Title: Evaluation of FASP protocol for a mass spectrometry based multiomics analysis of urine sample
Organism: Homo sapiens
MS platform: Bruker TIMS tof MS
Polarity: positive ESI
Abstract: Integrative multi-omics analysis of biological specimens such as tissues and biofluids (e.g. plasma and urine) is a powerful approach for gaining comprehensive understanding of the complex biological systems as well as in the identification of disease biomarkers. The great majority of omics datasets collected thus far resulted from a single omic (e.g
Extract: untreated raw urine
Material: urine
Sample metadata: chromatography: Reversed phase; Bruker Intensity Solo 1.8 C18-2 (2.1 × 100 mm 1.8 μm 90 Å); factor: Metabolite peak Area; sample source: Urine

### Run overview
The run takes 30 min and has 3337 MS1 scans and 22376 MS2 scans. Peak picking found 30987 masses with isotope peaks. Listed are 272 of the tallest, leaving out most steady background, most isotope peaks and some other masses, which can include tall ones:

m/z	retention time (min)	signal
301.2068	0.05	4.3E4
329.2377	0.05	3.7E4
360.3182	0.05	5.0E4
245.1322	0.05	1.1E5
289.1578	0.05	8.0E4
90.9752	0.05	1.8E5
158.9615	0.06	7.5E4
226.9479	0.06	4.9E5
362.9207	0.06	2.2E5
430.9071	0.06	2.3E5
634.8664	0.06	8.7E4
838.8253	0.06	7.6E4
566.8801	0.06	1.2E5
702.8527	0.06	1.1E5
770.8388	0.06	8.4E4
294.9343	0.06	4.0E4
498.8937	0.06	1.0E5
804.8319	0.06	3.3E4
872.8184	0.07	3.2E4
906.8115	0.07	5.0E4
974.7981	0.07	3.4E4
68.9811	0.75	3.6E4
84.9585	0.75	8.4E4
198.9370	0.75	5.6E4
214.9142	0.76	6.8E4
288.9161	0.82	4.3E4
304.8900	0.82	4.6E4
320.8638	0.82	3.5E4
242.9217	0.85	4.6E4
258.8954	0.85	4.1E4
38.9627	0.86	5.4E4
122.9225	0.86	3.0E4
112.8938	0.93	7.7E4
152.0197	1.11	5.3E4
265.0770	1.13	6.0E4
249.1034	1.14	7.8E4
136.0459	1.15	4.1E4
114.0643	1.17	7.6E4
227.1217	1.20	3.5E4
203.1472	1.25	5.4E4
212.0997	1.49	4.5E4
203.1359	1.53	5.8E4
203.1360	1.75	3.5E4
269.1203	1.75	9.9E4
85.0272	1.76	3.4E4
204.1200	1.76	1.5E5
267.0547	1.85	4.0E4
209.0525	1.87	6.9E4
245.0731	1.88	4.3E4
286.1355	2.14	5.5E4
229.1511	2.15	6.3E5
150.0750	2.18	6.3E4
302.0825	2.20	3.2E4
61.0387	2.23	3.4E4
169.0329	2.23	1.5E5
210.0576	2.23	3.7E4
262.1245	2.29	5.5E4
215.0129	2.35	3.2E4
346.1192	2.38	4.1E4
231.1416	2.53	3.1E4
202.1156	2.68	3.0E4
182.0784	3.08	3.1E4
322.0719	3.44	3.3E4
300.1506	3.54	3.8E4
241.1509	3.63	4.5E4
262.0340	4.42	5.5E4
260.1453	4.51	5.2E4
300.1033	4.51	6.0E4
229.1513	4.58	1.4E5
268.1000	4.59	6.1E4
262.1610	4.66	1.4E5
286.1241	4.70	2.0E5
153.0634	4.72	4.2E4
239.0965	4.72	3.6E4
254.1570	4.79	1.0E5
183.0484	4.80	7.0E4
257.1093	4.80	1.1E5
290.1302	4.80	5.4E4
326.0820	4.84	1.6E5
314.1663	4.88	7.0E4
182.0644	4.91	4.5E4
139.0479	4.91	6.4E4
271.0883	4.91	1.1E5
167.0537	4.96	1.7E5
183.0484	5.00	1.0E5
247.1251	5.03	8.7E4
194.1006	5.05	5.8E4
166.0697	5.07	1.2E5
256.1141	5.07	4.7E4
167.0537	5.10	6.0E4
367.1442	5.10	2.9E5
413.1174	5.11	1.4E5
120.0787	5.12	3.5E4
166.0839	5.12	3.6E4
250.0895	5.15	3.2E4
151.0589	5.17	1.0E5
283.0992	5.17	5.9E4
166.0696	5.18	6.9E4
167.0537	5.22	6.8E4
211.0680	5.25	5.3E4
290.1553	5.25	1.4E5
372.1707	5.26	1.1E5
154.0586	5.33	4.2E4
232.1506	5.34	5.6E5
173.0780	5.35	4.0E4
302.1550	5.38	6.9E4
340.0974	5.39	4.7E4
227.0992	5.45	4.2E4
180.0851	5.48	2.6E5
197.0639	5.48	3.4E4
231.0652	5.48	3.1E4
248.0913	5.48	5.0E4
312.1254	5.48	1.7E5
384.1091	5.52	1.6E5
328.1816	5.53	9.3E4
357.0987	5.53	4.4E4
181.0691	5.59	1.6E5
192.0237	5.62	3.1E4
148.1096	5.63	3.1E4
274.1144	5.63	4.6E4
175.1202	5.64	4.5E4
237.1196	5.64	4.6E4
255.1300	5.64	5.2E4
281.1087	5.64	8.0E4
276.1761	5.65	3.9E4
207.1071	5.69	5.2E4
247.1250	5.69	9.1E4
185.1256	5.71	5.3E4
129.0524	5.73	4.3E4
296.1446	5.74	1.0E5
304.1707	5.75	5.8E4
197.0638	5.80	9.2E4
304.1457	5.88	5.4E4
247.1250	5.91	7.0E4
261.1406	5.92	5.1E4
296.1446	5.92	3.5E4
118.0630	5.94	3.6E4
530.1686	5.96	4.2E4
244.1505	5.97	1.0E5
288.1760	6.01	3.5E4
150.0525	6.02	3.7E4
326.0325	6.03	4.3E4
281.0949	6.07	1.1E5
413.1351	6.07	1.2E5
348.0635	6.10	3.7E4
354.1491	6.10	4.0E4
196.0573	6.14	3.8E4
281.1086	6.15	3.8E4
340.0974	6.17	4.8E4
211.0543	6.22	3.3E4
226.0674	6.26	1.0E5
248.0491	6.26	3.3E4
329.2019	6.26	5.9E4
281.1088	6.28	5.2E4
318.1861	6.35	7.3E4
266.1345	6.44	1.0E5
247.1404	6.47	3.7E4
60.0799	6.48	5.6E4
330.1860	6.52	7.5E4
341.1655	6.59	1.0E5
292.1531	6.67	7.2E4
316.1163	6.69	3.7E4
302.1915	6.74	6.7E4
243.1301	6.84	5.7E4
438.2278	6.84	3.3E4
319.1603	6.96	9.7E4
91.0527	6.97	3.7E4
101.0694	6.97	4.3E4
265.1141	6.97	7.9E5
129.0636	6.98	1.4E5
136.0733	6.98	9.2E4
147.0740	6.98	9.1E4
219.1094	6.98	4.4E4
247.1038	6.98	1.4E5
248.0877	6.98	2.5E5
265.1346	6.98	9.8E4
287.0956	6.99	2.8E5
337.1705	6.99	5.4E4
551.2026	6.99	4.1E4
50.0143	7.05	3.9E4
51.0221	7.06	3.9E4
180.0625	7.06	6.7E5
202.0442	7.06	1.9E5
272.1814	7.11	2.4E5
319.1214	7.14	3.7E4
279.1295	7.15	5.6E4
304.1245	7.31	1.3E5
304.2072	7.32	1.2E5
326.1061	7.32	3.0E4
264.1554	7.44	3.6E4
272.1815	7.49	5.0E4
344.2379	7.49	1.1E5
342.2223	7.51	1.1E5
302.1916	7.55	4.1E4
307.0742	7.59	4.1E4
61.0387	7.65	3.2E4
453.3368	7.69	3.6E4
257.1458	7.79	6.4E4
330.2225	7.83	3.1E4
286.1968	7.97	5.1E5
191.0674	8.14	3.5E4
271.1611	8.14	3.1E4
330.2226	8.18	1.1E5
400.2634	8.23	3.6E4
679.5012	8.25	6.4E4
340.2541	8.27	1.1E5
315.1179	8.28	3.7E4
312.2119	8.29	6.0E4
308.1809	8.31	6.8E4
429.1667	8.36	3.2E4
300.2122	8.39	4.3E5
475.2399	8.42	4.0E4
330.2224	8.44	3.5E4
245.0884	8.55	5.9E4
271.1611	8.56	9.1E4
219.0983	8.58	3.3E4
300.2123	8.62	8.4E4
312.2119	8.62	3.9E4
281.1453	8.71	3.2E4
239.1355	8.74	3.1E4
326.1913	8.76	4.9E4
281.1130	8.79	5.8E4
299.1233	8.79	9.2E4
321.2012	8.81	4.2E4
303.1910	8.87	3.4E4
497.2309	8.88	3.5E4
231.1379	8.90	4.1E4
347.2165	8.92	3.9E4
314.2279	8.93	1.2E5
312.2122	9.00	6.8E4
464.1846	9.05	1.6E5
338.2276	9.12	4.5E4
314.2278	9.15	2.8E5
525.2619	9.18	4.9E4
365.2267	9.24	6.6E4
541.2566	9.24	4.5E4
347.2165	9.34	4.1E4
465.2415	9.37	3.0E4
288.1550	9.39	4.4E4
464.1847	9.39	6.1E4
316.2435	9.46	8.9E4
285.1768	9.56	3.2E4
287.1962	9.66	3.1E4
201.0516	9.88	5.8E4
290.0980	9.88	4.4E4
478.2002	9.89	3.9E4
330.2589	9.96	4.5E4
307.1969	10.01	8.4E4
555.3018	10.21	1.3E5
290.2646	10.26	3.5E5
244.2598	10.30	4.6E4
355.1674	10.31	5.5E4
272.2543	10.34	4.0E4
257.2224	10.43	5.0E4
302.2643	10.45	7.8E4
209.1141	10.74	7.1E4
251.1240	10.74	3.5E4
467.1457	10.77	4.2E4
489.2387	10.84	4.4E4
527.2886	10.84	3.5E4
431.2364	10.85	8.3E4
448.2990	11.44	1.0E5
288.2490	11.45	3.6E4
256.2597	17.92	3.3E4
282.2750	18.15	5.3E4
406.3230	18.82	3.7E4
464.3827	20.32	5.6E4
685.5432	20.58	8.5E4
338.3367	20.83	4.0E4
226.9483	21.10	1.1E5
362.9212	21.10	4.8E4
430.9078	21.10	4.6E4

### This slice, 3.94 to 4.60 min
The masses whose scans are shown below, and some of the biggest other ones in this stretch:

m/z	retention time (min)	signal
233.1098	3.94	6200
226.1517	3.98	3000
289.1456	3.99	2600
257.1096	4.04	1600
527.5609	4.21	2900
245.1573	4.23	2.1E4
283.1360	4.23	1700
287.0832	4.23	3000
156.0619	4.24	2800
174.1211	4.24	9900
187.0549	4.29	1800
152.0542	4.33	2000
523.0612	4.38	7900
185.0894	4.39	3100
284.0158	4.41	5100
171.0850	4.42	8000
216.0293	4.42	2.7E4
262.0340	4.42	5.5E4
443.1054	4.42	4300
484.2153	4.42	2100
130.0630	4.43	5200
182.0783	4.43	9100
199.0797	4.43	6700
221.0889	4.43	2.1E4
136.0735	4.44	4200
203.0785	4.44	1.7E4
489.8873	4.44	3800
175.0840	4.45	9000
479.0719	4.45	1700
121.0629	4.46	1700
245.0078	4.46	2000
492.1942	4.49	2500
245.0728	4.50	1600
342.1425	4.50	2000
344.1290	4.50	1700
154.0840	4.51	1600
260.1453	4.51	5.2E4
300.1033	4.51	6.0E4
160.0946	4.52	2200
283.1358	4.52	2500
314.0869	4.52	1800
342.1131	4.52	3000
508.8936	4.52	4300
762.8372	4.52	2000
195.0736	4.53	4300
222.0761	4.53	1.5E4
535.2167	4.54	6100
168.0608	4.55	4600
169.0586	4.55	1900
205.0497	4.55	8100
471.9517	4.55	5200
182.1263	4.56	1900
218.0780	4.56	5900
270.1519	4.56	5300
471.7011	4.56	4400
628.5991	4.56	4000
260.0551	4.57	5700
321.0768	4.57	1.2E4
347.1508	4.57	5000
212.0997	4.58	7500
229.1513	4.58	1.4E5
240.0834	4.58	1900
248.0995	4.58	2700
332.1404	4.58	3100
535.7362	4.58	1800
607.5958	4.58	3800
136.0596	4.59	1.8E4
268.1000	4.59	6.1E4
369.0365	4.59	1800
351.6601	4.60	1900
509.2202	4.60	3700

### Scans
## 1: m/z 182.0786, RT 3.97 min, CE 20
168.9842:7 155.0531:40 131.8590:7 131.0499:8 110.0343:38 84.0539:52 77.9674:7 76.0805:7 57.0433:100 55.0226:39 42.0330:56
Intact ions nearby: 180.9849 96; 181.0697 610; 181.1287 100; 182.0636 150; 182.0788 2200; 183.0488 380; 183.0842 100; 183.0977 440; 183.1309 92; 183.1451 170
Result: Best ion formula, uncertain: C9H12NO3+. This scan alone may not settle the call. Some main peaks are unassigned, so the spectrum may be mixed.

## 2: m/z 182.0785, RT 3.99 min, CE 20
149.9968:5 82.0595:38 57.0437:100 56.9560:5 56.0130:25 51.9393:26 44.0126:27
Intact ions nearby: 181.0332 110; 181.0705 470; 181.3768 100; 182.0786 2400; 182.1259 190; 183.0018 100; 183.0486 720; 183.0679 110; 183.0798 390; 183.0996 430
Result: The ion is C9H12NO3+. This scan alone may not settle the call. Some main peaks are unassigned, so the spectrum may be mixed.

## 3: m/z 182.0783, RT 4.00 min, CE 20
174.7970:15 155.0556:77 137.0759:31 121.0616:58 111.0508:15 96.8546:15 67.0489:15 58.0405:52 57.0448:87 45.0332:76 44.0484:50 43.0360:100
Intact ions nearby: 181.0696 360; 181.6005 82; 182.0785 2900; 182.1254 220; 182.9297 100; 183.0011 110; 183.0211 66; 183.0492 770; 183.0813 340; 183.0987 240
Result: Best ion formula, uncertain: C9H12NO3+. This scan alone may not settle the call. Some main peaks are unassigned, so the spectrum may be mixed.

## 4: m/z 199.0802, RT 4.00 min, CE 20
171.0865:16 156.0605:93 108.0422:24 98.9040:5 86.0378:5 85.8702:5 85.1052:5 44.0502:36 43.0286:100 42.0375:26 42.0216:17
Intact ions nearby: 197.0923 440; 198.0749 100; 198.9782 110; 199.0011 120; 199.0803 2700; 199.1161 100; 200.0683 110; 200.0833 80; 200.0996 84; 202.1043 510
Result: C7H11N4O3+; most likely C7H10N4O3 as [M+H]+. No structure assigned. This scan alone may not settle the call. (p = 0.90).
Possible structures for C7H10N4O3 [M+H]+ (probability):
9% N-(2-amino-4,6-dimethoxypyrimidin-5-yl)formamide, COc1nc(N)nc(OC)c1NC=O
3% 6-Amino-5-(N-methylformylamino)-1-methyluracil, CN(C=O)c1c(N)n(C)c(=O)[nH]c1=O
88% other
Fragment ions:
44.0502 = C2H6N+
171.0865 = C6H11N4O2+ (loss of CO)

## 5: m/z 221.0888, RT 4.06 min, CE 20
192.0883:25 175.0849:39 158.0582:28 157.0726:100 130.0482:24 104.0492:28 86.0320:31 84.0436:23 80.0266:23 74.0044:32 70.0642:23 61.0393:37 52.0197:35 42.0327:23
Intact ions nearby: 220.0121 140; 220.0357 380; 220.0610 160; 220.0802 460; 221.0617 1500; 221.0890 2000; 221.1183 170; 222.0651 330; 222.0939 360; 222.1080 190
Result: C11H13N2O3+; most likely C11H12N2O3 as [M+H]+. No structure assigned. This scan alone may not settle the call. (p = 0.89).
Possible structures for C11H12N2O3 [M+H]+ (probability):
31% Oxindolylalanine, NC(CC1C(=O)Nc2ccccc21)C(=O)O
4% 2-amino-3-(3-hydroxyindol-3-yl)propanoic acid, NC(CC1(O)C=Nc2ccccc21)C(=O)O
3% 2-(3-amino-2-oxo-3,4-dihydro-1H-quinolin-4-yl)acetic acid, NC1C(=O)Nc2ccccc2C1CC(=O)O
62% other
Fragment ions:
42.0327 = C2H4N+
52.0197 = C3H2N+
70.0642 = C4H8N+
84.0436 = C4H6NO+
104.0492 = C7H6N+
130.0482 = C5H8NO3+ (loss of C6H5N)
158.0582 = C10H8NO+ (loss of CH5NO2)
175.0849 = C10H11N2O+ (loss of CH2O2)

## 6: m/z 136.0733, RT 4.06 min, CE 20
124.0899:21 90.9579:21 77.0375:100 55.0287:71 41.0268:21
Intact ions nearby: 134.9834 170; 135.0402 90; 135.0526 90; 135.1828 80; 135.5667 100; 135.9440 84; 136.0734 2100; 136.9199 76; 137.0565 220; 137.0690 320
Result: Best ion formula, uncertain: C8H10NO+. This scan alone may not settle the call. (p = 0.76).
Fragment ions:
77.0375 = C6H5+ (loss of C2H5NO)

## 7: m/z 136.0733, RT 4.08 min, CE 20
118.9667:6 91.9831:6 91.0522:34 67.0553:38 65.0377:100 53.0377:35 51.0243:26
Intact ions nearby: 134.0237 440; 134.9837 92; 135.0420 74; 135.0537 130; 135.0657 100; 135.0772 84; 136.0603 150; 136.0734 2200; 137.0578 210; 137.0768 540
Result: Mass differences fit CH3NO to 91.0522. Small ions: 67.0553 C5H7+. No formula scored well. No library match.

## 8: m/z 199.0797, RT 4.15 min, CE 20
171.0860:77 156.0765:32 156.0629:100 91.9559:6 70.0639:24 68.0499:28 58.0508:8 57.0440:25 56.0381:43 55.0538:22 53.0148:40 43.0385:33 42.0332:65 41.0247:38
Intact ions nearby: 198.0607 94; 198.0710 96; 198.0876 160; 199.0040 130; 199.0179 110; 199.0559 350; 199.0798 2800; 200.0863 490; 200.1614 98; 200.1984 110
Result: C7H11N4O3+; most likely C7H10N4O3 as [M+H]+. No structure assigned. This scan alone may not settle the call. (p = 0.87).
Fragment ions:
42.0332 = C2H4N+
53.0148 = C2HN2+
55.0538 = C4H7+
57.0440 = C2H5N2+
68.0499 = C4H6N+
70.0639 = C4H8N+
156.0765 = C6H10N3O2+ (loss of HNCO)
171.0860 = C6H11N4O2+ (loss of CO)

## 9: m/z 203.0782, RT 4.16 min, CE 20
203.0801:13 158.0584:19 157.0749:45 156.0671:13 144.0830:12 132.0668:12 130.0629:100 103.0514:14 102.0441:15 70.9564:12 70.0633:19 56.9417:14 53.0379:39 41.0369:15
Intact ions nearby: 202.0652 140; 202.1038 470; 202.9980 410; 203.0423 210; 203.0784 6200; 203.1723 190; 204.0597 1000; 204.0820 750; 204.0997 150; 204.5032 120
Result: Best ion formula, uncertain: C11H11N2O2+. This scan alone may not settle the call. (p = 0.90).
Fragment ions:
41.0369 = C3H5+
53.0379 = C4H5+
103.0514 = C3H7N2O2+
130.0629 = C9H8N+ (loss of C2H3NO2)
157.0749 = C10H9N2+ (loss of CH2O2)
158.0584 = C10H8NO+ (loss of CH3NO)
203.0801 = C11H11N2O2+ (precursor)

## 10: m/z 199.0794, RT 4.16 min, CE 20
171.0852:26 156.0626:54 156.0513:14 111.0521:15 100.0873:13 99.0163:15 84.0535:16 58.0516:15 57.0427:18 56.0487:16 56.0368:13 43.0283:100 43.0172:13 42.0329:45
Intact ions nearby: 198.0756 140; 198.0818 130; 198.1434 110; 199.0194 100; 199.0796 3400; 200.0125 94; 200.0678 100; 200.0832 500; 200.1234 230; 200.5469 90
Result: C7H11N4O3+; most likely C7H10N4O3 as [M+H]+. No structure assigned. This scan alone may not settle the call. (p = 0.87).
Fragment ions:
42.0329 = C2H4N+
43.0172 = C2H3O+
56.0487 = C3H6N+
57.0427 = C2H5N2+
84.0535 = C3H6N3+
100.0873 = C4H10N3+ (loss of C3HNO3)
171.0852 = C6H11N4O2+ (loss of CO)

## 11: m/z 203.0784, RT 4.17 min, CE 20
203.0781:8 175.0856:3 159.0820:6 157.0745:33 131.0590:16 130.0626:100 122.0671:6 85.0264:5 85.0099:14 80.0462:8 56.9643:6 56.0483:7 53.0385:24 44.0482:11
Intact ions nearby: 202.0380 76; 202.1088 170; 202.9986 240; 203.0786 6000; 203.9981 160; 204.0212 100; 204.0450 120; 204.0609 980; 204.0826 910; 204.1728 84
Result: C11H11N2O2+; most likely C11H10N2O2 as [M+H]+. No structure assigned. This scan alone may not settle the call. (p = 0.83).
Possible structures for C11H10N2O2 [M+H]+ (probability):
9% Imino-tryptophan, N=C(Cc1c[nH]c2ccccc12)C(=O)O
3% 2-(1H-1,4-benzodiazepin-3-yl)acetic acid, O=C(O)CC1=CNc2ccccc2C=N1
88% other
Fragment ions:
44.0482 = C2H6N+
53.0385 = C4H5+
56.0483 = C3H6N+
85.0264 = C4H5O2+
130.0626 = C9H8N+ (loss of C2H3NO2)
131.0590 = C8H7N2+ (loss of C3H4O2)
157.0745 = C10H9N2+ (loss of CH2O2)
203.0781 = C11H11N2O2+ (precursor)

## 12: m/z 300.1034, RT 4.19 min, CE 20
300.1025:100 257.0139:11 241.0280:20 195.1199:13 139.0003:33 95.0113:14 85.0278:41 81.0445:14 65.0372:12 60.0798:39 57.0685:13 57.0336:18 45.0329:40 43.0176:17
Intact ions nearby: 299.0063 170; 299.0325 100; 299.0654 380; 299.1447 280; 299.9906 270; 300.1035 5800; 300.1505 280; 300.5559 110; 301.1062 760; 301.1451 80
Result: C13H18NO7+; most likely C13H17NO7 as [M+H]+. No structure assigned. This scan alone may not settle the call. (p = 0.90).
Fragment ions:
43.0176 = C2H3O+
45.0329 = C2H5O+
57.0336 = C3H5O+
57.0685 = C4H9+
60.0798 = C3H10N+
65.0372 = C5H5+
85.0278 = C4H5O2+
95.0113 = C5H3O2+

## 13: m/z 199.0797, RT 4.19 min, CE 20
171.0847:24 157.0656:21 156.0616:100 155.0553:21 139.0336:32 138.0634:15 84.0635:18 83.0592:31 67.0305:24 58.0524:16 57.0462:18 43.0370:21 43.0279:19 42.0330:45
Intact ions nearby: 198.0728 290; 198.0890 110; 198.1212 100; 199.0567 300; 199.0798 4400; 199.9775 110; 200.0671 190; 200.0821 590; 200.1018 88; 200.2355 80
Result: C7H11N4O3+; most likely C7H10N4O3 as [M+H]+. No structure assigned. This scan alone may not settle the call. (p = 0.87).
Fragment ions:
42.0330 = C2H4N+
57.0462 = C2H5N2+
67.0305 = C3H3N2+
83.0592 = C4H7N2+
155.0553 = C5H7N4O2+ (loss of C2H4O)
171.0847 = C6H11N4O2+ (loss of CO)

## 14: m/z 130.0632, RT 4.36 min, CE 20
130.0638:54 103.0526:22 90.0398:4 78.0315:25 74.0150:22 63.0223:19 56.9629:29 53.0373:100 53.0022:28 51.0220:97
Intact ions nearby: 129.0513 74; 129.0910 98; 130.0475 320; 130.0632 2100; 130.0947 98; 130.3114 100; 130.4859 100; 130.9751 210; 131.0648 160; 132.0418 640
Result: The ion is C9H8N+. (p = 1.00).
Fragment ions:
51.0220 = C4H3+ (loss of C5H5N)
53.0373 = C4H5+ (loss of C5H3N)
63.0223 = C5H3+ (loss of C4H5N)
103.0526 = C8H7+ (loss of HCN)
130.0638 = C9H8N+ (precursor)

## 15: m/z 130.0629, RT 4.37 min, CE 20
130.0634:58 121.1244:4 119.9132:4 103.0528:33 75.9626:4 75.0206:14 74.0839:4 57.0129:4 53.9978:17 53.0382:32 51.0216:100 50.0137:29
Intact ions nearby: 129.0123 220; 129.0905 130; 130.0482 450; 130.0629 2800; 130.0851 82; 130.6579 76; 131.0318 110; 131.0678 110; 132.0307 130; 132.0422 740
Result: The ion is C9H8N+. (p = 1.00).
Fragment ions:
51.0216 = C4H3+ (loss of C5H5N)
53.0382 = C4H5+ (loss of C5H3N)
103.0528 = C8H7+ (loss of HCN)
130.0634 = C9H8N+ (precursor)

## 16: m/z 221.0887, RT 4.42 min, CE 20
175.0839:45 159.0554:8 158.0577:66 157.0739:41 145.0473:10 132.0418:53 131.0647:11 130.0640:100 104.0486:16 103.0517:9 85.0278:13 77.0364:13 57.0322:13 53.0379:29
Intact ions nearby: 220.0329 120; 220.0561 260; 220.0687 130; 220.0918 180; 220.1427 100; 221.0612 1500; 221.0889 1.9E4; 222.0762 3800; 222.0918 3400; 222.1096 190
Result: C11H13N2O3+; most likely C11H12N2O3 as [M+H]+. No structure assigned. (p = 0.95).
Possible structures for C11H12N2O3 [M+H]+ (probability):
39% Oxindolylalanine, NC(CC1C(=O)Nc2ccccc21)C(=O)O
5% 2-amino-3-(3-hydroxyindol-3-yl)propanoic acid, NC(CC1(O)C=Nc2ccccc21)C(=O)O
4% 2-(3-amino-2-oxo-3,4-dihydro-1H-quinolin-4-yl)acetic acid, NC1C(=O)Nc2ccccc2C1CC(=O)O
3% NC1CC2(O)C(O)c3ccccc3N2C1=O (in silico)
49% other
Fragment ions:
53.0379 = C4H5+
57.0322 = C3H5O+
77.0364 = C6H5+
85.0278 = C4H5O2+
104.0486 = C7H6N+
130.0640 = C9H8N+ (loss of C2H5NO3)
157.0739 = C10H9N2+ (loss of CH2O2 + H2O)
158.0577 = C10H8NO+ (loss of CH5NO2)
159.0554 = C9H7N2O+ (loss of C2H6O2)
175.0839 = C10H11N2O+ (loss of CH2O2)

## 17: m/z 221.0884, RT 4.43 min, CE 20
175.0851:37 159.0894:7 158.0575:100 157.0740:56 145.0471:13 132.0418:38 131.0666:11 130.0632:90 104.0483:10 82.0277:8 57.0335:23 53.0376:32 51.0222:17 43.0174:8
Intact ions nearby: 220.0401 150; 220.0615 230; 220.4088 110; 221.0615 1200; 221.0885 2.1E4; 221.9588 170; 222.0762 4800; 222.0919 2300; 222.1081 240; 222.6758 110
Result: C11H13N2O3+; most likely C11H12N2O3 as [M+H]+. No structure assigned. (p = 0.95).
Possible structures for C11H12N2O3 [M+H]+ (probability):
39% Oxindolylalanine, NC(CC1C(=O)Nc2ccccc21)C(=O)O
5% 2-amino-3-(3-hydroxyindol-3-yl)propanoic acid, NC(CC1(O)C=Nc2ccccc21)C(=O)O
4% 2-(3-amino-2-oxo-3,4-dihydro-1H-quinolin-4-yl)acetic acid, NC1C(=O)Nc2ccccc2C1CC(=O)O
3% NC1CC2(O)C(O)c3ccccc3N2C1=O (in silico)
49% other
Fragment ions:
43.0174 = C2H3O+
51.0222 = C4H3+
53.0376 = C4H5+
57.0335 = C3H5O+
82.0277 = C4H4NO+
104.0483 = C7H6N+
130.0632 = C9H8N+ (loss of C2H5NO3)
132.0418 = C8H6NO+ (loss of C3H7NO2)
157.0740 = C10H9N2+ (loss of CH2O2 + H2O)
158.0575 = C10H8NO+ (loss of CH5NO2)
159.0894 = C10H11N2+ (loss of CH2O3)
175.0851 = C10H11N2O+ (loss of CH2O2)

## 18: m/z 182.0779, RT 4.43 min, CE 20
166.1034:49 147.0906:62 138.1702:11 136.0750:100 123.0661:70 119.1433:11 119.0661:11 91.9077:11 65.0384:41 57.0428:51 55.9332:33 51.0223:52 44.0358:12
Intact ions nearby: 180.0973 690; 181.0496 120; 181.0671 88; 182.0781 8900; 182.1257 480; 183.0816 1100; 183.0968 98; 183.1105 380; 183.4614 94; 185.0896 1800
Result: C9H12NO3+; most likely C9H11NO3 as [M+H]+. No structure assigned. This scan alone may not settle the call. (p = 0.72).
Possible structures for C9H11NO3 [M+H]+ (probability):
43% 3-Hydroxyphenylalanine, NC(Cc1cccc(O)c1)C(=O)O
3% Tyrosine, NC(Cc1ccc(O)cc1)C(=O)O
3% o-Tyrosine, NC(Cc1ccccc1O)C(=O)O
51% other
Fragment ions:
51.0223 = C4H3+
65.0384 = C5H5+
136.0750 = C8H10NO+ (loss of CH2O2)

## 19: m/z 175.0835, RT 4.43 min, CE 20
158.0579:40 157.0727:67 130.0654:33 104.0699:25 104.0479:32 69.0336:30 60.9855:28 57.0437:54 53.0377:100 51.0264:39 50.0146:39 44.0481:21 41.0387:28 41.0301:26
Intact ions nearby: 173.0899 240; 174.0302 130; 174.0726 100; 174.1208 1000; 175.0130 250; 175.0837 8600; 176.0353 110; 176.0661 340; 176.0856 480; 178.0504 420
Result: Appears at about the same time as scan 16, whose fragments include this mass, so it may be a piece formed before the scan. Going by this scan only: Best ion formula, uncertain: C10H11N2O+. This scan alone may not settle the call. (p = 0.80).
Fragment ions:
41.0387 = C3H5+
44.0481 = C2H6N+
53.0377 = C4H5+
57.0437 = C2H5N2+
69.0336 = C4H5O+
104.0479 = C7H6N+ (loss of C3H5NO)
130.0654 = C9H8N+ (loss of CH3NO)
158.0579 = C10H8NO+ (loss of NH3)

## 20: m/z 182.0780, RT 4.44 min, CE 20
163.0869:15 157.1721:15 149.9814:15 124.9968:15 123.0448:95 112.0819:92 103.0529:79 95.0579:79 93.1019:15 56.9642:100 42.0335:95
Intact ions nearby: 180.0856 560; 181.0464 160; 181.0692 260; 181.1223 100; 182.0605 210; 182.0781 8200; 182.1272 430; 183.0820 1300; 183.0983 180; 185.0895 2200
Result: The ion is C9H12NO3+. This scan alone may not settle the call.

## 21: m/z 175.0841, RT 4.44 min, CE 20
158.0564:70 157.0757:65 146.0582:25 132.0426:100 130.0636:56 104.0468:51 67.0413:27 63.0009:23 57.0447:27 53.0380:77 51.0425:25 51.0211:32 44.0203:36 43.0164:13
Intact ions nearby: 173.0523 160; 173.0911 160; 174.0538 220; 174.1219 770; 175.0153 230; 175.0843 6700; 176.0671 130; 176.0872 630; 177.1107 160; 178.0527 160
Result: Elutes with scan 16, whose fragments include this mass, so it may be a piece broken off in the ion source. Going by this scan only: Best ion formula, uncertain: C10H11N2O+. This scan alone may not settle the call. (p = 0.81).
Fragment ions:
43.0164 = C2H3O+
51.0211 = C4H3+
53.0380 = C4H5+
57.0447 = C2H5N2+
130.0636 = C9H8N+ (loss of CH3NO)
132.0426 = C8H6NO+ (loss of C2H5N)
146.0582 = C9H8NO+ (loss of CH3N)
157.0757 = C10H9N2+ (loss of H2O)

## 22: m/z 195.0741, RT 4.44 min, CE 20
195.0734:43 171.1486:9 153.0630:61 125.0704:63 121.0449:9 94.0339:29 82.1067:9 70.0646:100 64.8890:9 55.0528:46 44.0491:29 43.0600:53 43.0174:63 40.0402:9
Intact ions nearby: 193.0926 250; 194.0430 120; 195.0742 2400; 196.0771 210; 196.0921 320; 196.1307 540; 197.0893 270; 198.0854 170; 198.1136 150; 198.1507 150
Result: Best ion formula, uncertain: C9H11N2O3+. Another ion of the same compound would help confirm this. (p = 0.82).
Fragment ions:
43.0174 = C2H3O+
44.0491 = C2H6N+
55.0528 = C4H7+
70.0646 = C4H8N+
125.0704 = C6H9N2O+ (loss of C3H2O2)
195.0734 = C9H11N2O3+ (precursor)

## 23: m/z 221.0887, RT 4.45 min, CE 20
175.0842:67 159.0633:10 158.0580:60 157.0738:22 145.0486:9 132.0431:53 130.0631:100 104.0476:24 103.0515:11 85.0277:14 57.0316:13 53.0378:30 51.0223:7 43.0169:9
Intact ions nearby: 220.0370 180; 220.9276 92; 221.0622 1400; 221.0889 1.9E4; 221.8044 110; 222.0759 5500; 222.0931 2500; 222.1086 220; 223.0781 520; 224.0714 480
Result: C11H13N2O3+; most likely C11H12N2O3 as [M+H]+. No structure assigned. (p = 0.95).
Possible structures for C11H12N2O3 [M+H]+ (probability):
39% Oxindolylalanine, NC(CC1C(=O)Nc2ccccc21)C(=O)O
5% 2-amino-3-(3-hydroxyindol-3-yl)propanoic acid, NC(CC1(O)C=Nc2ccccc21)C(=O)O
4% 2-(3-amino-2-oxo-3,4-dihydro-1H-quinolin-4-yl)acetic acid, NC1C(=O)Nc2ccccc2C1CC(=O)O
3% NC1CC2(O)C(O)c3ccccc3N2C1=O (in silico)
49% other
Fragment ions:
43.0169 = C2H3O+
51.0223 = C4H3+
53.0378 = C4H5+
57.0316 = C3H5O+
85.0277 = C4H5O2+
103.0515 = C3H7N2O2+
104.0476 = C7H6N+
130.0631 = C9H8N+ (loss of C2H5NO3)
132.0431 = C8H6NO+ (loss of C3H7NO2)
157.0738 = C10H9N2+ (loss of CH2O2 + H2O)
158.0580 = C10H8NO+ (loss of CH5NO2)
175.0842 = C10H11N2O+ (loss of CH2O2)

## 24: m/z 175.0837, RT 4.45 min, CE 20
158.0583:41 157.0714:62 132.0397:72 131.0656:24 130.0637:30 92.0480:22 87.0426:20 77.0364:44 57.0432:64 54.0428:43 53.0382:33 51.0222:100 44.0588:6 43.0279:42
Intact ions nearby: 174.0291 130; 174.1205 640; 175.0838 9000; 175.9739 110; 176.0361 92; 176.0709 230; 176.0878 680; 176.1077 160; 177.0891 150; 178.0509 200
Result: Elutes with scan 16, which has this ion among its fragments, so it may be a piece formed before the scan. From this scan alone: Best ion formula, uncertain: C10H11N2O+. This scan alone may not settle the call. (p = 0.79).
Fragment ions:
51.0222 = C4H3+
53.0382 = C4H5+
57.0432 = C2H5N2+
77.0364 = C6H5+ (loss of C4H6N2O)
92.0480 = C6H6N+ (loss of C4H5NO)
130.0637 = C9H8N+ (loss of CH3NO)
158.0583 = C10H8NO+ (loss of NH3)

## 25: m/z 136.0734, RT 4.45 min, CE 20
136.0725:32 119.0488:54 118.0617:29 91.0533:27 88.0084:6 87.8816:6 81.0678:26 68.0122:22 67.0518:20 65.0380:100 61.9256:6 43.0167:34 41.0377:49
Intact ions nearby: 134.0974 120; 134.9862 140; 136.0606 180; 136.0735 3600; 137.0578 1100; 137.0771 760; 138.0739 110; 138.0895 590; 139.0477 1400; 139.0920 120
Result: Best ion formula, uncertain: C8H10NO+. (p = 0.64).
Fragment ions:
41.0377 = C3H5+ (loss of C5H5NO)
43.0167 = C2H3O+ (loss of C6H7N)
65.0380 = C5H5+ (loss of C3H5NO)
68.0122 = C3H2NO+ (loss of C5H8)
81.0678 = C6H9+ (loss of C2HNO)
91.0533 = C7H7+ (loss of CH3NO)
119.0488 = C8H7O+ (loss of NH3)

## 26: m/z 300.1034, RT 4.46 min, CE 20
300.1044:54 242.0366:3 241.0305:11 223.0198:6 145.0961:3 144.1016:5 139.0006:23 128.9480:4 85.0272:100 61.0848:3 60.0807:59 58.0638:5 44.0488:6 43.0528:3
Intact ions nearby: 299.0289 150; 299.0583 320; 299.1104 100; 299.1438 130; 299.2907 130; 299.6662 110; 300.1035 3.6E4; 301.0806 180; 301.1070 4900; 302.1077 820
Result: C13H18NO7+; most likely C13H17NO7 as [M+H]+. No structure assigned. (p = 0.91). Likely class: Furans.
Possible structures for C13H17NO7 [M+H]+ (probability):
20% C[N+](C)(C)CC(CC(=O)[O-])OC(=O)c1ccc(C(=O)O)o1 (in silico)
80% other
Fragment ions:
44.0488 = C2H6N+
58.0638 = C3H8N+
60.0807 = C3H10N+
85.0272 = C4H5O2+
144.1016 = C7H14NO2+
241.0305 = C10H9O7+ (loss of C3H9N)
300.1044 = C13H18NO7+ (precursor)

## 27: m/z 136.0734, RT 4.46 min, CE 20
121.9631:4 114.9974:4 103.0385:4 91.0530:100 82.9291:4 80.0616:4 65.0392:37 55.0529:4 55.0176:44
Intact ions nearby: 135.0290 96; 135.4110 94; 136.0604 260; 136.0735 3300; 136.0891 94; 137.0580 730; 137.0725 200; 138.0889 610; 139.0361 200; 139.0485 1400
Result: The ion is C8H10NO+. (p = 1.00).
Fragment ions:
55.0176 = C3H3O+ (loss of C5H7N)
55.0529 = C4H7+ (loss of C4H3NO)
65.0392 = C5H5+ (loss of C3H5NO)
91.0530 = C7H7+ (loss of CH3NO)

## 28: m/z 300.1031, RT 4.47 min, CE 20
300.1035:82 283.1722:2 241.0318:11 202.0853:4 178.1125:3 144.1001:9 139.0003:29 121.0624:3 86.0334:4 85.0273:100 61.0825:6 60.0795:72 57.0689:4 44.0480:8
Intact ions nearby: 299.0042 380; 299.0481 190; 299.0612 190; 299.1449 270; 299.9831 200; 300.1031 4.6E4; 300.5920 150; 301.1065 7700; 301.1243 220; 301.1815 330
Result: C13H18NO7+; most likely C13H17NO7 as [M+H]+. No structure assigned. (p = 0.92).
Possible structures for C13H17NO7 [M+H]+ (probability):
20% C[N+](C)(C)CC(CC(=O)[O-])OC(=O)c1ccc(C(=O)O)o1 (in silico)
80% other
Fragment ions:
44.0480 = C2H6N+
60.0795 = C3H10N+
85.0273 = C4H5O2+
144.1001 = C7H14NO2+
202.0853 = C12H12NO2+
241.0318 = C10H9O7+ (loss of C3H9N)
300.1035 = C13H18NO7+ (precursor)

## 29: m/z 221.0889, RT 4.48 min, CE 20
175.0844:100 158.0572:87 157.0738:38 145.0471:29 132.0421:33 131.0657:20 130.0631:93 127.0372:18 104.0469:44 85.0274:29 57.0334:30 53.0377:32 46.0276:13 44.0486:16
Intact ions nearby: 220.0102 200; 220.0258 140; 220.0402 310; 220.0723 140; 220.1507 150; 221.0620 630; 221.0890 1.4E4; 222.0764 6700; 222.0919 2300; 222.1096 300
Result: C11H13N2O3+; most likely C11H12N2O3 as [M+H]+. No structure assigned. (p = 0.92).
Possible structures for C11H12N2O3 [M+H]+ (probability):
39% Oxindolylalanine, NC(CC1C(=O)Nc2ccccc21)C(=O)O
5% 2-amino-3-(3-hydroxyindol-3-yl)propanoic acid, NC(CC1(O)C=Nc2ccccc21)C(=O)O
4% 2-(3-amino-2-oxo-3,4-dihydro-1H-quinolin-4-yl)acetic acid, NC1C(=O)Nc2ccccc2C1CC(=O)O
3% NC1CC2(O)C(O)c3ccccc3N2C1=O (in silico)
49% other
Fragment ions:
44.0486 = C2H6N+
46.0276 = CH4NO+
53.0377 = C4H5+
57.0334 = C3H5O+
85.0274 = C4H5O2+
127.0372 = C6H7O3+ (loss of C5H6N2)
130.0631 = C9H8N+ (loss of C2H5NO3)
132.0421 = C8H6NO+ (loss of C3H7NO2)
157.0738 = C10H9N2+ (loss of CH2O2 + H2O)
175.0844 = C10H11N2O+ (loss of CH2O2)

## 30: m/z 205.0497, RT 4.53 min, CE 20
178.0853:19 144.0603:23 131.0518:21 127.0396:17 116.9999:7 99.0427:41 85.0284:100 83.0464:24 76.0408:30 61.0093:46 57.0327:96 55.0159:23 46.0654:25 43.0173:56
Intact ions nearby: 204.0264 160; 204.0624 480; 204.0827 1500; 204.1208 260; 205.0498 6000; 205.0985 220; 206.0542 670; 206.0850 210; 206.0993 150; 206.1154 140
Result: Small ions: 57.0327 C3H5O+, 55.0159 C3H3O+, 46.0654 C2H8N+, 43.0173 C2H3O+. No formula scored well. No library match.

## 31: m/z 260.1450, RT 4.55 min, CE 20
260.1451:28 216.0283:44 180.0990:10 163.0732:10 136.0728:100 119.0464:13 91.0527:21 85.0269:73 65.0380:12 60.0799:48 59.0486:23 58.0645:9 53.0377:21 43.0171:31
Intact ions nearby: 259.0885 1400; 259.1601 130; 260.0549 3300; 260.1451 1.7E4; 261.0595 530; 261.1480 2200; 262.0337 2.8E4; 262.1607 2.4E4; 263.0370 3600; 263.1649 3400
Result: A weak lead: CAR 5:1;O, C12H21NO5, [M+H]+. (p = 0.67).
Fragment ions:
43.0171 = C2H3O+
53.0377 = C4H5+
58.0645 = C3H8N+
59.0486 = C3H7O+
60.0799 = C3H10N+
65.0380 = C5H5+
85.0269 = C4H5O2+
91.0527 = C7H7+
163.0732 = C10H11O2+
260.1451 = C12H22NO5+ (precursor)

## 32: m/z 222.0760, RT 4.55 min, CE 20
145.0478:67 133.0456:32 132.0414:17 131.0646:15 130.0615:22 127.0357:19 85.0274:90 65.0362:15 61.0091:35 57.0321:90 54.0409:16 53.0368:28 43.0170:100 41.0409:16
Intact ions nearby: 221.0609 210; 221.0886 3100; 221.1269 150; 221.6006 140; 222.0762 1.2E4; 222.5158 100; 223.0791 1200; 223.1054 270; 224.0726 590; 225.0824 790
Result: Best ion formula, uncertain: C8H16NO4S+. The call may need more than this one scan. (p = 0.54).
Fragment ions:
43.0170 = C2H3O+
53.0368 = C4H5+
57.0321 = C3H5O+
61.0091 = C2H5S+
85.0274 = C4H5O2+
145.0478 = C6H9O4+ (loss of C2H7NS)

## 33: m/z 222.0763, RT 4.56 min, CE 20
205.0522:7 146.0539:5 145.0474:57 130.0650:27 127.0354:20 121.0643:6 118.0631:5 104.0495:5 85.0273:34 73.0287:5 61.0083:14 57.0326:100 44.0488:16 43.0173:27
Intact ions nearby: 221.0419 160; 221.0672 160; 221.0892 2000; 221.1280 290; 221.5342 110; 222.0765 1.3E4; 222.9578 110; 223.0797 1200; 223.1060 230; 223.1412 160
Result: Formula candidates: C11H12NO4+ 0.61; C8H16NO4S+ 0.19. If right, neutral C11H11NO4, [M+H]+. Under C11H12NO4+: fragment formulas: 145.0474 C6H9O4+, 130.0650 C9H8N+, 121.0643 C8H9O+, 118.0631 C8H8N+, 104.0495 C7H6N+, 85.0273 C4H5O2+, 73.0287 C3H5O2+, 57.0326 C3H5O+, 44.0488 C2H6N+, 43.0173 C2H3O+. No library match.

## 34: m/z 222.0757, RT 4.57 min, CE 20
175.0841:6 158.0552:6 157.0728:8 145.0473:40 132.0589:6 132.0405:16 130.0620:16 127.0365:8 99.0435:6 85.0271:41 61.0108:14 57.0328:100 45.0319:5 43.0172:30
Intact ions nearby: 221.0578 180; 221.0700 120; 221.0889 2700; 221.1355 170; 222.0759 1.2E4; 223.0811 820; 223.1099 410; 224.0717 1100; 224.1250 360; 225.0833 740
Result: Formula candidates: C11H12NO4+ 0.74; C8H16NO4S+ 0.26. If right, neutral C11H11NO4, [M+H]+. Under C11H12NO4+: fragment formulas: 145.0473 C6H9O4+, 127.0365 C6H7O3+, 99.0435 C5H7O2+, 85.0271 C4H5O2+, 57.0328 C3H5O+, 45.0319 C2H5O+, 43.0172 C2H3O+. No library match.

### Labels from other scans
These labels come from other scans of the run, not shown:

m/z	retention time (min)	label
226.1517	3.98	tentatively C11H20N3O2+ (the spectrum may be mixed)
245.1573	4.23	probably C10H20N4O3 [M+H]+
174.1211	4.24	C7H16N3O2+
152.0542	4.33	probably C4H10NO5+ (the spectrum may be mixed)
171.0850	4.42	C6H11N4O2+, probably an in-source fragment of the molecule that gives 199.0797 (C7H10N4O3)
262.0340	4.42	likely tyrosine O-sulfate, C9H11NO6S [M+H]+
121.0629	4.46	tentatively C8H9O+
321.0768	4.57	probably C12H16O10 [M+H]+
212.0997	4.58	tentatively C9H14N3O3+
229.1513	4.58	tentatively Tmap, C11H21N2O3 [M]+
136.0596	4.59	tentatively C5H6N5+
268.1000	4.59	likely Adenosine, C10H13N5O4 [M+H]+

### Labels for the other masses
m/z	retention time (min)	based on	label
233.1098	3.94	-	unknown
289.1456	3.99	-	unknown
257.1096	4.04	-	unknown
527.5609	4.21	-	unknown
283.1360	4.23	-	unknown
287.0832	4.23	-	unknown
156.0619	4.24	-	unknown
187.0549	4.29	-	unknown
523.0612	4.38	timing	probably [2M+H]+ of the molecule that gives 262.0340 (likely tyrosine O-sulfate)
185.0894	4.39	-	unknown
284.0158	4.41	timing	probably [M+Na]+ of the molecule that gives 262.0340 (likely tyrosine O-sulfate)
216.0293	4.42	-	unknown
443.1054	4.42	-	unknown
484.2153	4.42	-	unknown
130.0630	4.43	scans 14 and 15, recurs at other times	C9H8N+ (perhaps background, or a peak's tail)
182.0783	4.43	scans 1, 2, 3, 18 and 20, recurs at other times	probably C9H11NO3 [M+H]+ (perhaps background, or a peak's tail)
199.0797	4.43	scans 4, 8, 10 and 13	probably C7H10N4O3 [M+H]+
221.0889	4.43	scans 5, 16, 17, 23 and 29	probably C11H12N2O3 [M+H]+
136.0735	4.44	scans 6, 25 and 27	tentatively C8H10NO+
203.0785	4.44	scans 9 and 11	probably C11H10N2O2 [M+H]+
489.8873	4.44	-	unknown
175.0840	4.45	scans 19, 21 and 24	tentatively C10H11N2O+
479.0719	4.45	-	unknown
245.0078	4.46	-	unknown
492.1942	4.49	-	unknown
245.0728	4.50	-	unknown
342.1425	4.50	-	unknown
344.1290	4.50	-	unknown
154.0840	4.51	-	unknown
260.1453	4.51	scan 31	tentatively CAR 5:1;O, C12H21NO5 [M+H]+
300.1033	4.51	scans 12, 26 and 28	probably C13H17NO7 [M+H]+
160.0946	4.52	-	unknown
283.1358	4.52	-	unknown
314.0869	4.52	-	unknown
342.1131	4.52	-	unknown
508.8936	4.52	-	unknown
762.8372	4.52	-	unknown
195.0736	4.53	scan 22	tentatively C9H11N2O3+
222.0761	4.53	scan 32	tentatively C8H16NO4S+
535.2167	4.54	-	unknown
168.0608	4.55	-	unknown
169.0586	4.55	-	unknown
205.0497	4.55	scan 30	unknown
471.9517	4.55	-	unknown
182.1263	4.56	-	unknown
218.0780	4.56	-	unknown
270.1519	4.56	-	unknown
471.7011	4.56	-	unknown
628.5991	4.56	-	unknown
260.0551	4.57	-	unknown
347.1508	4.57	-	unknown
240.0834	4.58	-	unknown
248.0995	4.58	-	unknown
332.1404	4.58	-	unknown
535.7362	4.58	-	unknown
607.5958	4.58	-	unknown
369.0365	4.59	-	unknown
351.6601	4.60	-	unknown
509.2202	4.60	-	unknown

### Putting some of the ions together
- At 4.42 min, 3 masses probably come from one molecule, likely tyrosine O-sulfate (C9H11NO6S): 262.0340 [M+H]+, 284.0158 [M+Na]+ and 523.0612 [2M+H]+.
- At 4.43 min, 2 masses probably come from one molecule, C7H10N4O3: 199.0797 [M+H]+ and 171.0850 fragment.